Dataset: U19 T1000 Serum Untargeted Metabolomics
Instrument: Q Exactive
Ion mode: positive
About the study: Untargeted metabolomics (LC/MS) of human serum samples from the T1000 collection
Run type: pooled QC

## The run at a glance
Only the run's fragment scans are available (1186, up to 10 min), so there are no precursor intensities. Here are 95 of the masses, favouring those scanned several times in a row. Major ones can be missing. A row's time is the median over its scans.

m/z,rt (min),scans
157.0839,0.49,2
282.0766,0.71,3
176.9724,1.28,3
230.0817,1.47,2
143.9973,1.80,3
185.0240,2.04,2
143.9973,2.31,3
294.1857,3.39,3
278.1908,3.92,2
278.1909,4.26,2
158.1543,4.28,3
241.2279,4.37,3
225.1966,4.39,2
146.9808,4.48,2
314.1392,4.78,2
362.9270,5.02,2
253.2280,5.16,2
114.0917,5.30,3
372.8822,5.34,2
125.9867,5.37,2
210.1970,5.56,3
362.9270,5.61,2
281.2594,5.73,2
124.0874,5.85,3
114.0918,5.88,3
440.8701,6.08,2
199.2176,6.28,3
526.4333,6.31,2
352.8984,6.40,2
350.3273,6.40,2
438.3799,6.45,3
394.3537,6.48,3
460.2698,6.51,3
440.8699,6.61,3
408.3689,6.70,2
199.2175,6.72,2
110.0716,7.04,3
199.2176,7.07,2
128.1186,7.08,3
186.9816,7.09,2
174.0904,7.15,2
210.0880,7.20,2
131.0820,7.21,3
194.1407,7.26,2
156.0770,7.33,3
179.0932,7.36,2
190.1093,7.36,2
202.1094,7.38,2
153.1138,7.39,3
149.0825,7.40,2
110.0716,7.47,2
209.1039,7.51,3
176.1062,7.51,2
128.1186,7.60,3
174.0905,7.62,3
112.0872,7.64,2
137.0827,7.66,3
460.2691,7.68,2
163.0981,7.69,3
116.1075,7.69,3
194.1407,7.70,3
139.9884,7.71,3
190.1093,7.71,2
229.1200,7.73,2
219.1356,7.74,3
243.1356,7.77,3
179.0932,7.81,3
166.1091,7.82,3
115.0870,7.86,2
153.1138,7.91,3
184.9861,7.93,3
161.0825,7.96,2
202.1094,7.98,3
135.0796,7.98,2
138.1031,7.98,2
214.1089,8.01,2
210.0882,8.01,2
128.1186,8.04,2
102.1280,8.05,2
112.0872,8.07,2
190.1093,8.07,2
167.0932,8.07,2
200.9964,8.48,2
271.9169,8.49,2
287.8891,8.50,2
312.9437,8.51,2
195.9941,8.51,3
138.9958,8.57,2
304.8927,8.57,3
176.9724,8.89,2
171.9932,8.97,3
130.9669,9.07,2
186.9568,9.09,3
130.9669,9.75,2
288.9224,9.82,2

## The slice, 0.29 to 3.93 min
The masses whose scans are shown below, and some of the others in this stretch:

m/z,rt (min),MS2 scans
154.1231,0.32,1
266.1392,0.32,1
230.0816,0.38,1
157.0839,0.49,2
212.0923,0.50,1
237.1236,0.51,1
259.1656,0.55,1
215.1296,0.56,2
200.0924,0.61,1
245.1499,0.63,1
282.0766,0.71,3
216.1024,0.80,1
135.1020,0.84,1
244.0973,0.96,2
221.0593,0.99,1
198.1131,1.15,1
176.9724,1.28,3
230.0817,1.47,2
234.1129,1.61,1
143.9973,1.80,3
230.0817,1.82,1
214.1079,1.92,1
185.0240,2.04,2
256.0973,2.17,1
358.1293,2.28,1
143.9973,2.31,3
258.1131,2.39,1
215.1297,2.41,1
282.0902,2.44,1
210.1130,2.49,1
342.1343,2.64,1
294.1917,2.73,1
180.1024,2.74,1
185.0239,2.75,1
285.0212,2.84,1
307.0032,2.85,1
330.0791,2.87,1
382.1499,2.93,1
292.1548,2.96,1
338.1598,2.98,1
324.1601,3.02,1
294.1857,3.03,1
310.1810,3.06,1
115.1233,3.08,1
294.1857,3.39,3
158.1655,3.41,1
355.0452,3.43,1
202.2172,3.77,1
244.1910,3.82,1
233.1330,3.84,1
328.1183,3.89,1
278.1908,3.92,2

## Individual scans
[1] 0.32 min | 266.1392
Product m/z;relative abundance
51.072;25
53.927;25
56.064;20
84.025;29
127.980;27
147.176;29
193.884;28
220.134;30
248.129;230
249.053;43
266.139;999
Composition C14H20NO4+; not identified further.
Annotated peaks: 266.139: C14H20NO4+ (precursor) | 248.129: C14H18NO3+ | 220.134: C13H18NO2+

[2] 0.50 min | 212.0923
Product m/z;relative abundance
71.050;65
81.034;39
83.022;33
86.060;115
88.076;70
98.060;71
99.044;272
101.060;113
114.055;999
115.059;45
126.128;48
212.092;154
Composition C10H14NO4+; not identified further.
Annotated peaks: 212.092: C10H14NO4+ (precursor) | 114.055: C5H8NO2+ | 101.060: C5H9O2+ | 99.044: C5H7O2+ | 98.060: C5H8NO+ | 88.076: C4H10NO+ | 86.060: C4H8NO+ | 71.050: C4H7O+

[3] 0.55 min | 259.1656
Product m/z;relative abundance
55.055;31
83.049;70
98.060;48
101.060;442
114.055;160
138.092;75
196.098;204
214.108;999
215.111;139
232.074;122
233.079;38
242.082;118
Composition C12H23N2O4+; not identified further.
Annotated peaks: 214.108: C10H16NO4+ | 196.098: C10H14NO3+ | 138.092: C8H12NO+ | 114.055: C5H8NO2+ | 101.060: C5H9O2+ | 98.060: C5H8NO+ | 83.049: C5H7O+

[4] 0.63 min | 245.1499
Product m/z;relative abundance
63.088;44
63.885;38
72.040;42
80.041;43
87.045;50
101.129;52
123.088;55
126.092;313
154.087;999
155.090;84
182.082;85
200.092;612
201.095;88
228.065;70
Composition C11H21N2O4+; not identified further.
Annotated peaks: 200.092: C9H14NO4+ | 182.082: C9H12NO3+ | 154.087: C8H12NO2+ | 126.092: C7H12NO+ | 87.045: C4H7O2+

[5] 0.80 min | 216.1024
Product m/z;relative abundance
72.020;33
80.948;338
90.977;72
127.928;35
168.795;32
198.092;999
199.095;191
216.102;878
Likely formula C13H13NO2 ([M+H]+, ion C13H14NO2+).
Annotated peaks: 216.102: C13H14NO2+ (precursor) | 198.092: C13H12NO+

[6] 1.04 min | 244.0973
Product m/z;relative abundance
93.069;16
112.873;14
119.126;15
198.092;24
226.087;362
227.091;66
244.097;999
Likely formula C14H13NO3 ([M+H]+, ion C14H14NO3+).
Ranked candidates for C14H13NO3 [M+H]+: Pyrenoline B, Cc1cc2cc3c(c(O)c2cn1)C(=O)CCC3O (0.10) | O=C1C=C2C=CC(O)CC23c2ccoc2CCN13 (0.05) | none of these (0.85)
Annotated peaks: 244.097: C14H14NO3+ (precursor) | 226.087: C14H12NO2+ | 198.092: C13H12NO+ | 93.069: C7H9+

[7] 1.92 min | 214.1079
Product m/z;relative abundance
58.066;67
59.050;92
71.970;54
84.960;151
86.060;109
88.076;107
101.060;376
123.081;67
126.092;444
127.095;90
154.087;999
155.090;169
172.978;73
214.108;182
Likely formula C10H15NO4 ([M+H]+, ion C10H16NO4+).
Annotated peaks: 214.108: C10H16NO4+ (precursor) | 154.087: C8H12NO2+ | 126.092: C7H12NO+ | 123.081: C8H11O+ | 101.060: C5H9O2+ | 88.076: C4H10NO+ | 86.060: C4H8NO+ | 59.050: C3H7O+ | 58.066: C3H8N+

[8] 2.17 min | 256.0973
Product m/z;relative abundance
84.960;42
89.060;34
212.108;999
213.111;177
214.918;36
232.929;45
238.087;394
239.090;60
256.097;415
Likely formula C15H13NO3 ([M+H]+, ion C15H14NO3+).
Annotated peaks: 256.097: C15H14NO3+ (precursor) | 238.087: C15H12NO2+ | 212.108: C14H14NO+

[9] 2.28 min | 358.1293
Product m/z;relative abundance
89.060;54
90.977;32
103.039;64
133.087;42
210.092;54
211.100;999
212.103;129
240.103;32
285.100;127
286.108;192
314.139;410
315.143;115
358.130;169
Precursor ion composition C19H20NO6+; no structure assigned.
Annotated peaks: 358.130: C19H20NO6+ (precursor) | 314.139: C18H20NO4+ | 286.108: C16H16NO4+ | 285.100: C16H15NO4+• | 211.100: C14H13NO+• | 210.092: C14H12NO+ | 133.087: C6H13O3+ | 103.039: C4H7O3+ | 89.060: C4H9O2+

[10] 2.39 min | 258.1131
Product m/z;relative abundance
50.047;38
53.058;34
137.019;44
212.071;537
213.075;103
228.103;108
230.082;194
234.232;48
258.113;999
Likely formula C15H15NO3 ([M+H]+, ion C15H16NO3+).
Annotated peaks: 258.113: C15H16NO3+ (precursor) | 230.082: C13H12NO3+ | 228.103: C14H14NO2+ | 212.071: C13H10NO2+

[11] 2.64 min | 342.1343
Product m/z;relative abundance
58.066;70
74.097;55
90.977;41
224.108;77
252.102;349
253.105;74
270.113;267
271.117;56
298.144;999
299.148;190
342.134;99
Formula only (level 4): ion C19H20NO5+; adduct uncertain.
Annotated peaks: 342.134: C19H20NO5+ (precursor) | 298.144: C18H20NO3+ | 270.113: C16H16NO3+ | 252.102: C16H14NO2+ | 224.108: C15H14NO+ | 74.097: C4H12N+ | 58.066: C3H8N+

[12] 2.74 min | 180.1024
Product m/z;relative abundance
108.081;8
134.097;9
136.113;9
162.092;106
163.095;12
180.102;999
Likely formula C10H13NO2 ([M+H]+, ion C10H14NO2+).
Annotated peaks: 180.102: C10H14NO2+ (precursor) | 162.092: C10H12NO+ | 136.113: C9H14N+ | 134.097: C9H12N+ | 108.081: C7H10N+

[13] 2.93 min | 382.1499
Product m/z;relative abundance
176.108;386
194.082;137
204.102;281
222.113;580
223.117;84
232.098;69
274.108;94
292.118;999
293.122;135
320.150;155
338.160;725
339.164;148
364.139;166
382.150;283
Composition C18H24NO8+; not identified further.
Annotated peaks: 382.150: C18H24NO8+ (precursor) | 364.139: C18H22NO7+ | 338.160: C17H24NO6+ | 320.150: C17H22NO5+ | 292.118: C15H18NO5+ | 274.108: C15H16NO4+ | 232.098: C13H14NO3+ | 222.113: C12H16NO3+ | 204.102: C12H14NO2+ | 194.082: C10H12NO3+ | 176.108: C11H14NO+

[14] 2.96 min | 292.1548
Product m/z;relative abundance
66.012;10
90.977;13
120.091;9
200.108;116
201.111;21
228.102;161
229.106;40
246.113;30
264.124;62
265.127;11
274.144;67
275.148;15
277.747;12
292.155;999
Likely formula C16H21NO4 ([M+H]+, ion C16H22NO4+).
Annotated peaks: 292.155: C16H22NO4+ (precursor) | 274.144: C16H20NO3+ | 264.124: C14H18NO4+ | 246.113: C14H16NO3+ | 228.102: C14H14NO2+ | 200.108: C13H14NO+

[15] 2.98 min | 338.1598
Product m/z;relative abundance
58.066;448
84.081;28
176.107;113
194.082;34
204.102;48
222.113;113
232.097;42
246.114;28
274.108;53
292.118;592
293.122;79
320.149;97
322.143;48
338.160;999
Level 4: C17H24NO6+.
Annotated peaks: 338.160: C17H24NO6+ (precursor) | 320.149: C17H22NO5+ | 292.118: C15H18NO5+ | 274.108: C15H16NO4+ | 232.097: C13H14NO3+ | 222.113: C12H16NO3+ | 204.102: C12H14NO2+ | 194.082: C10H12NO3+ | 176.107: C11H14NO+ | 84.081: C5H10N+ | 58.066: C3H8N+

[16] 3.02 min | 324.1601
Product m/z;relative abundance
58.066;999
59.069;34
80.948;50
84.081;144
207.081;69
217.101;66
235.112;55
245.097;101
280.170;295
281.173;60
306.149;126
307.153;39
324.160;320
Likely formula C20H21NO3 ([M+H]+, ion C20H22NO3+).
Ranked candidates for C20H21NO3 [M+H]+: CN(C)CCC=C1c2ccccc2COc2ccc(C(=O)O)cc21 (0.40) | none of these (0.60)
Annotated peaks: 324.160: C20H22NO3+ (precursor) | 306.149: C20H20NO2+ | 280.170: C19H22NO+ | 245.097: C18H13O+ | 235.112: C17H15O+ | 217.101: C17H13+ | 207.081: C15H11O+ | 84.081: C5H10N+ | 58.066: C3H8N+

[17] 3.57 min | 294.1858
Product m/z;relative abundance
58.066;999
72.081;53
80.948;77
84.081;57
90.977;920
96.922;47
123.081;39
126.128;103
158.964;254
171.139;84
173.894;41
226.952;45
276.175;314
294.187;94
Likely formula C20H23NO ([M+H]+, ion C20H24NO+).
Annotated peaks: 294.187: C20H24NO+ (precursor) | 276.175: C20H22N+ | 126.128: C8H16N+ | 84.081: C5H10N+ | 72.081: C4H10N+ | 58.066: C3H8N+

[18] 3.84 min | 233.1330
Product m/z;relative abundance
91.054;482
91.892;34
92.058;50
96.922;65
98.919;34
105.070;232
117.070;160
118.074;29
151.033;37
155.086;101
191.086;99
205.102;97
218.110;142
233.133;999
Composition C18H17+; not identified further.
Ranked candidates: C=CC=C1c2ccccc2CCc2ccccc21 as [M+H]+ (0.11) | OCCC=C1c2ccccc2CCc2ccccc21 as [M+H-H2O]+ (0.03) | none of these (0.86)
Annotated peaks: 233.133: C18H17+ (precursor) | 218.110: C17H14+• | 205.102: C16H13+ | 191.086: C15H11+ | 155.086: C12H11+ | 117.070: C9H9+ | 105.070: C8H9+ | 91.054: C7H7+

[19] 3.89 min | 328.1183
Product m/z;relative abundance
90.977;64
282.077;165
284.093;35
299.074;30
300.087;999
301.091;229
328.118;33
Likely formula C18H17NO5 ([M+H]+, ion C18H18NO5+).
Annotated peaks: 328.118: C18H18NO5+ (precursor) | 300.087: C16H14NO5+ | 282.077: C16H12NO4+

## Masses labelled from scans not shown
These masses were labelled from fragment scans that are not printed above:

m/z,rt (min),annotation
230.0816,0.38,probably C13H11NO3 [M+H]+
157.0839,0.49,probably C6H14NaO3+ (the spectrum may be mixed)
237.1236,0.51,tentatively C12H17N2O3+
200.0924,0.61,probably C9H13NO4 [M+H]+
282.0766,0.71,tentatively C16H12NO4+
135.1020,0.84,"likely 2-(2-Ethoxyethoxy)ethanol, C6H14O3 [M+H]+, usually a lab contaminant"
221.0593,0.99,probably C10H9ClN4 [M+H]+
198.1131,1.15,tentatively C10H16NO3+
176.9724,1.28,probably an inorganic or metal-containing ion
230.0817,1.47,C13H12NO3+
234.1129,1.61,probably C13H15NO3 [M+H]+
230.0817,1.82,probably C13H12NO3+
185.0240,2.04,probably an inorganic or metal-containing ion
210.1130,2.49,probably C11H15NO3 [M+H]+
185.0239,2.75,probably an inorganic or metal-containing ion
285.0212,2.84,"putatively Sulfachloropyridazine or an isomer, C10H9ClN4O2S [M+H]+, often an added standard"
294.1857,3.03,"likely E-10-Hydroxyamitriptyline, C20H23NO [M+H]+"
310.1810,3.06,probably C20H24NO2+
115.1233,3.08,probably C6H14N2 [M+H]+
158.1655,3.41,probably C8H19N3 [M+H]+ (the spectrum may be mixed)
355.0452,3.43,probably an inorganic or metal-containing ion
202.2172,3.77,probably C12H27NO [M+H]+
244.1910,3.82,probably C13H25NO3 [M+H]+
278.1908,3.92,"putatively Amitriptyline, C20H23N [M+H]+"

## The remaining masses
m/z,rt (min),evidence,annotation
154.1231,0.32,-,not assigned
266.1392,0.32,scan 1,C14H20NO4+
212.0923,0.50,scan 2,C10H14NO4+
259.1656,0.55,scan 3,C12H23N2O4+
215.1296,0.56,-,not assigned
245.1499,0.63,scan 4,C11H21N2O4+
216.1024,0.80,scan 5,probably C13H13NO2 [M+H]+
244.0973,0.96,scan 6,probably C14H13NO3 [M+H]+
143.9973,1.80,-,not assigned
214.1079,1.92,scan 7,probably C10H15NO4 [M+H]+
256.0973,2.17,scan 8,probably C15H13NO3 [M+H]+
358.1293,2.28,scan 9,C19H20NO6+
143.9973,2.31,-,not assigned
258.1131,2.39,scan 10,probably C15H15NO3 [M+H]+
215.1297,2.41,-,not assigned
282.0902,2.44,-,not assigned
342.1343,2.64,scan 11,C19H20NO5+
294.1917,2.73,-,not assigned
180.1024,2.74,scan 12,probably C10H13NO2 [M+H]+
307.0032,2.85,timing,"probably [M+Na]+ of the molecule that gives 285.0212 (putatively Sulfachloropyridazine or an isomer), often an added standard"
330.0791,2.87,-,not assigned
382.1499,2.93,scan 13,C18H24NO8+
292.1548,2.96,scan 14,probably C16H21NO4 [M+H]+
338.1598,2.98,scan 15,C17H24NO6+
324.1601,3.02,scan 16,probably C20H21NO3 [M+H]+
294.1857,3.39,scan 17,probably C20H23NO [M+H]+
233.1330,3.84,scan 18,C18H17+
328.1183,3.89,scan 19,probably C18H17NO5 [M+H]+

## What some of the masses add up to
- At 2.84 min, 2 masses probably come from one molecule, putatively Sulfachloropyridazine or an isomer (C10H9ClN4O2S), often an added standard: 285.0212 [M+H]+ and 307.0032 [M+Na]+.